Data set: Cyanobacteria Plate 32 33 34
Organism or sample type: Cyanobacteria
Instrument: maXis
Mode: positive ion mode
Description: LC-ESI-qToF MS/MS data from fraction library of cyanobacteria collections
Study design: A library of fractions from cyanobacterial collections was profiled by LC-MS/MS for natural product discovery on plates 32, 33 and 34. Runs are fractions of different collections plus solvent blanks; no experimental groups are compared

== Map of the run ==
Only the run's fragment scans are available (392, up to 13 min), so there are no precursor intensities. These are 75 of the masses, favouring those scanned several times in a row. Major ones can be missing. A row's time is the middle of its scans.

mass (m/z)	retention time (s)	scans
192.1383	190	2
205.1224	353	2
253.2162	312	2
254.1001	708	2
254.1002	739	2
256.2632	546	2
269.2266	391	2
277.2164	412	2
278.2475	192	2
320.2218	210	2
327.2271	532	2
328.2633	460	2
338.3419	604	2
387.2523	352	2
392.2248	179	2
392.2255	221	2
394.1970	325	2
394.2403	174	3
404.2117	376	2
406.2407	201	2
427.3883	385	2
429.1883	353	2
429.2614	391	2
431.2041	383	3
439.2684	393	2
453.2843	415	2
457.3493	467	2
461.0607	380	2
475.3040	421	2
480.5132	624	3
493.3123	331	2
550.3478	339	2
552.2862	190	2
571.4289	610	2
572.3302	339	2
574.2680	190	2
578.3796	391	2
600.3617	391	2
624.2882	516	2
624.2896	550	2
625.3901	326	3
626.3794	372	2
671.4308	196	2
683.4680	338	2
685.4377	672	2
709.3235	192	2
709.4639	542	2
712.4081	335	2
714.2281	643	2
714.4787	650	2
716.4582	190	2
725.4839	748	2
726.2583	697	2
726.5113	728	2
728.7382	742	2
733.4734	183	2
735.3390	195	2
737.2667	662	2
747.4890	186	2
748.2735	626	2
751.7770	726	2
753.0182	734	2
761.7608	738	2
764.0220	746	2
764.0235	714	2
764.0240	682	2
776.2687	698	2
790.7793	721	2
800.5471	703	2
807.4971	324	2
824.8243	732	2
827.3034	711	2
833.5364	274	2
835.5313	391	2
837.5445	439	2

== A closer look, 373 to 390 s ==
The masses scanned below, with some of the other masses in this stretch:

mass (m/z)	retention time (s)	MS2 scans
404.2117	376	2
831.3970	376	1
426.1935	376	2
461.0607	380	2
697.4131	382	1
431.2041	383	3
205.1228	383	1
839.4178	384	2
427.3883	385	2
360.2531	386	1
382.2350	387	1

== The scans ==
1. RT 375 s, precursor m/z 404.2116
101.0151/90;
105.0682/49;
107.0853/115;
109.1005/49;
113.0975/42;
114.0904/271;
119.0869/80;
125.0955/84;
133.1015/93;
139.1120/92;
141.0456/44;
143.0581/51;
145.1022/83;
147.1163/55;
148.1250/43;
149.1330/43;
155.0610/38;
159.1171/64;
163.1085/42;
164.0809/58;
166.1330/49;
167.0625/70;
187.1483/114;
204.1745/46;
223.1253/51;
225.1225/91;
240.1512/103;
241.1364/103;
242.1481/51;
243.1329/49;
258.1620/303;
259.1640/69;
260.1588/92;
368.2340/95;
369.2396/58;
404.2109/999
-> Neutral losses: HCl to 368.2340. Low-mass fragments fit 159.1171 C12H15+, 149.1330 C11H17+, 147.1163 C11H15+, 145.1022 C11H13+, 139.1120 C9H15O+, 133.1015 C10H13+, 109.1005 C8H13+, 107.0853 C8H11+.

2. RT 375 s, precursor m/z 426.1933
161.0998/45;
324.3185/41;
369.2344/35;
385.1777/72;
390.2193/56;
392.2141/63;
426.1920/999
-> Best ion formula, uncertain: C24H29ClN3O2+. This scan alone may not settle the call.

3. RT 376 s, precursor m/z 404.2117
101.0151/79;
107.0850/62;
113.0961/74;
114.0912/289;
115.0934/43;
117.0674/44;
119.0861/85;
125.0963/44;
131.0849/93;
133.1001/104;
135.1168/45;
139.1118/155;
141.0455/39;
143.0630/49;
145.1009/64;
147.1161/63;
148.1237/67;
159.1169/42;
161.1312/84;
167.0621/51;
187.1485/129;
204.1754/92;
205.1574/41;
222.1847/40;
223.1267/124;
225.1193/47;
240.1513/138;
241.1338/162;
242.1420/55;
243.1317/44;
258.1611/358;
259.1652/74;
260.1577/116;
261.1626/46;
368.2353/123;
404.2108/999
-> Neutral losses: HCl to 368.2353. Low-mass fragments fit 159.1169 C12H15+, 147.1161 C11H15+, 145.1009 C11H13+, 135.1168 C10H15+, 131.0849 C10H11+, 119.0861 C9H11+, 107.0850 C8H11+.

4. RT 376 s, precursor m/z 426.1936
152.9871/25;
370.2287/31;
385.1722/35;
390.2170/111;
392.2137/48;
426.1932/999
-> Best ion formula, uncertain: C24H29ClN3O2+. This scan alone may not settle the call.

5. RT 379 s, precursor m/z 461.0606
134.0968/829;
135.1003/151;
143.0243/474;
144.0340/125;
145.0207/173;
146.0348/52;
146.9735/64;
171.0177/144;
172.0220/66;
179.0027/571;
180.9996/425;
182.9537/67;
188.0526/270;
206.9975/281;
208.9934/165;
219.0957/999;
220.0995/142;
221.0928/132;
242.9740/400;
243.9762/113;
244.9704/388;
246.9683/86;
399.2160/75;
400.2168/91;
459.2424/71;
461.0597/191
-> Tentatively Barbamide, COC(=CC(=O)N(C)C(Cc1ccccc1)c1nccs1)CC(C)C(Cl)(Cl)Cl (C20H23Cl3N2O2S, [M+H]+).
Annotated peaks: 461.0597: C20H24Cl3N2O2S+ precursor | 244.9704: C9H7Cl2N2S+ | 242.9740: C6H9Cl2N2O2S+ | 208.9934: C9H6ClN2S+ | 188.0526: C11H10NS+ | 182.9537: C4H5Cl2N2S+ | 134.0968: C9H12N+
Chance of each structure for C20H23Cl3N2O2S [M+H]+: Barbamide, COC(=CC(=O)N(C)C(Cc1ccccc1)c1nccs1)CC(C)C(Cl)(Cl)Cl, p=0.55 | something else, p=0.45

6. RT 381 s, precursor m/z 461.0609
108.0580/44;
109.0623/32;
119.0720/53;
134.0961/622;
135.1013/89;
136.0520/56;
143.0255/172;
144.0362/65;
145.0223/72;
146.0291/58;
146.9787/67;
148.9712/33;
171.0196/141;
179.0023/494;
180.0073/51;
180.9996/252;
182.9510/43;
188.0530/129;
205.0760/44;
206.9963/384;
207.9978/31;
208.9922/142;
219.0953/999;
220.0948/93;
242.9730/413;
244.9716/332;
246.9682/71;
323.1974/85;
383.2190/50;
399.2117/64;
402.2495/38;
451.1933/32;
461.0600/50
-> Tentatively Barbamide, COC(=CC(=O)N(C)C(Cc1ccccc1)c1nccs1)CC(C)C(Cl)(Cl)Cl (C20H23Cl3N2O2S, [M+H]+).
Annotated peaks: 461.0600: C20H24Cl3N2O2S+ precursor | 244.9716: C9H7Cl2N2S+ | 242.9730: C9H5Cl2N2O2+ | 205.0760: C14H9N2+ | 188.0530: C11H10NS+ | 179.0023: C7H9Cl2O+ | 146.9787: C4H4ClN2S+ | 143.0255: C7H8ClO+ | 136.0520: C5H11ClNO+ | 134.0961: C9H12N+ | 108.0580: C4H11ClN+
Chance of each structure for C20H23Cl3N2O2S [M+H]+: Barbamide, COC(=CC(=O)N(C)C(Cc1ccccc1)c1nccs1)CC(C)C(Cl)(Cl)Cl, p=0.55 | something else, p=0.45

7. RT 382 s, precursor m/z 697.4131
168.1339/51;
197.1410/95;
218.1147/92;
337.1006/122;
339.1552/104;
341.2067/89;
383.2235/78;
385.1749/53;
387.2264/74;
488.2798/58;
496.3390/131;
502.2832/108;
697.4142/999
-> Best ion formula, uncertain: C36H58N4NaO8+. This scan alone may not settle the call.
Annotated peaks: 697.4142: C36H58N4NaO8+ precursor | 488.2798: C29H39NNaO4+
Chance of each structure for C36H58N4O8 [M+Na]+: Veraguamide H, C#CCCCC1OC(=O)C(C(C)C)N(C)C(=O)C2CCCN2C(=O)C(C(C)C)OC(=O)C(C(C)C)N(C)C(=O)C(C(C)C)NC(=O)C1C, p=0.32 | something else, p=0.68

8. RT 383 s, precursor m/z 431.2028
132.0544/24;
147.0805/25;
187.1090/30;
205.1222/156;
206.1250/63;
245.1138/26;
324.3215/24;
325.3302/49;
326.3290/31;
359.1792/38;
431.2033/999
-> Ion C22H32NaO7+, likely [M+Na]+ of C22H32O7; structure open.
Annotated peaks: 431.2033: C22H32NaO7+ precursor | 245.1138: C13H18NaO3+ (C9H14O4 lost) | 205.1222: C13H17O2+ | 187.1090: C11H16NaO+ | 147.0805: C10H11O+
Chance of each structure for C22H32O7 [M+Na]+: Anaenoic acid, CCCCCc1cccc(OC)c1C(=O)OC(C(=O)OC(C)C(=O)O)C(C)CC, p=0.50 | something else, p=0.50

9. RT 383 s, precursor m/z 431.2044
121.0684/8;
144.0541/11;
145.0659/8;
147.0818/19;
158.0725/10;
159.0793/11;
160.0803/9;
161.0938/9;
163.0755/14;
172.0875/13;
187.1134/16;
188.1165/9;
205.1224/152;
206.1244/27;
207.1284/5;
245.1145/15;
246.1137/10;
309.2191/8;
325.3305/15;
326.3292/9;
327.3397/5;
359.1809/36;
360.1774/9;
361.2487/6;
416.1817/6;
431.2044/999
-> Ion C22H32NaO7+, likely [M+Na]+ of C22H32O7; structure open.
Annotated peaks: 431.2044: C22H32NaO7+ precursor | 359.1809: C19H28NaO5+ (C3H4O2 lost) | 309.2191: C20H30NaO+ (C2H2O6 lost) | 245.1145: C13H18NaO3+ (C9H14O4 lost) | 205.1224: C13H17O2+ | 163.0755: C10H11O2+ | 161.0938: C9H14NaO+ | 159.0793: C11H11O+
Chance of each structure for C22H32O7 [M+Na]+: Anaenoic acid, CCCCCc1cccc(OC)c1C(=O)OC(C(=O)OC(C)C(=O)O)C(C)CC, p=0.50 | something else, p=0.50

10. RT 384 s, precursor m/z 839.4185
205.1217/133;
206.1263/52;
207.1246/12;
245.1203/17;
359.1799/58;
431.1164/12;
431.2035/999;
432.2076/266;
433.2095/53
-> Comes out with scan 8, and the two masses fit one molecule, C22H32O7, as [M+Na]+ there and [2M+Na]+ here. That would make the ion C44H64NaO14+.
Annotated peaks: 359.1799: C28H23+ | 205.1217: C13H17O2+

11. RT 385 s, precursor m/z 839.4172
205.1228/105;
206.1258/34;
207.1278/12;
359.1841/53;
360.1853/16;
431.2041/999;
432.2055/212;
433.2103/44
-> Comes out with scan 8, and together they fit one molecule, C22H32O7, as [M+Na]+ there and [2M+Na]+ here. So this ion is probably C44H64NaO14+.
Annotated peaks: 205.1228: C13H17O2+

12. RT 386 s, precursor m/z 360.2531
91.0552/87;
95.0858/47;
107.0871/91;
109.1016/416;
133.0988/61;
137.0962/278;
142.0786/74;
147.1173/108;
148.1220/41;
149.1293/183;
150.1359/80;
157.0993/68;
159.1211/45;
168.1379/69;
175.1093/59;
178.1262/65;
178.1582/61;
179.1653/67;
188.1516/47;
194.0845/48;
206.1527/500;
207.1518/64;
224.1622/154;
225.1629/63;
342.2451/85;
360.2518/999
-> Ion C22H34NO3+, likely [M+H]+ of C22H33NO3; structure open.
Annotated peaks: 360.2518: C22H34NO3+ precursor | 206.1527: C13H20NO+ (C9H14O2 lost) | 178.1582: C12H20N+ (C10H14O3 lost) | 168.1379: C10H18NO+ (C12H16O2 lost) | 147.1173: C11H15+ | 142.0786: C11H10+• | 137.0962: C9H13O+ | 109.1016: C8H13+ | 95.0858: C7H11+ | 91.0552: C7H7+

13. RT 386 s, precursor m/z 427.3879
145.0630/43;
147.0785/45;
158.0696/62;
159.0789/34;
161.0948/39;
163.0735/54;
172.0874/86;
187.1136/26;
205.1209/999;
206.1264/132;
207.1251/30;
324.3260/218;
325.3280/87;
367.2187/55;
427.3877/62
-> Tentatively carboxymethyl-dimethyl-[3-(octadecanoylamino)propyl]azanium, CCCCCCCCCCCCCCCCCC(=O)NCCC[N+](C)(C)CC(=O)[O-] or a related isomer (C25H50N2O3, [M+H]+). This scan alone may not settle the call.
Annotated peaks: 427.3877: C25H51N2O3+ precursor | 324.3260: C21H42NO+ (C4H9NO2 lost) | 205.1209: C13H17O2+

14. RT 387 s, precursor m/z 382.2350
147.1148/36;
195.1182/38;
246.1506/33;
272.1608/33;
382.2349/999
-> Appears at about the same time as scan 12, and the two masses fit one molecule, C22H33NO3, as [M+H]+ there and [M+Na]+ here. So this ion is probably C22H33NNaO3+.

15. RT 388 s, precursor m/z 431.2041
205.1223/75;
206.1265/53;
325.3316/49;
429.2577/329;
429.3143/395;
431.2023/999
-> Best ion formula, uncertain: C22H32NaO7+. This scan alone may not settle the call.

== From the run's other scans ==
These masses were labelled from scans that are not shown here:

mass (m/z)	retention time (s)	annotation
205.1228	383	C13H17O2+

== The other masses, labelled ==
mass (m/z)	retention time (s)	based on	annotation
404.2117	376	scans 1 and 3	no label
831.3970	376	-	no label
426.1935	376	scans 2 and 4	tentatively C24H29ClN3O2+
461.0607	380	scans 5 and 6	tentatively Barbamide, C20H23Cl3N2O2S [M+H]+
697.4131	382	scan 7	tentatively C36H58N4NaO8+
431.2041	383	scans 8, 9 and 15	probably C22H32O7 [M+Na]+
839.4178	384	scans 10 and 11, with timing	probably [2M+Na]+ of the molecule that gives 431.2041 (C22H32O7)
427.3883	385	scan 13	tentatively carboxymethyl-dimethyl-[3-(octadecanoylamino)propyl]azanium or an isomer, C25H50N2O3 [M+H]+, usually a lab contaminant
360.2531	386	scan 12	probably C22H33NO3 [M+H]+
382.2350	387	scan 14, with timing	probably [M+Na]+ of the molecule that gives 360.2531 (C22H33NO3)

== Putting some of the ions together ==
- At 383 s, 2 masses probably come from one molecule, C22H32O7: 431.2041 [M+Na]+ and 839.4178 [2M+Na]+.
- At 386 s, 2 masses probably come from one molecule, C22H33NO3: 360.2531 [M+H]+ and 382.2350 [M+Na]+.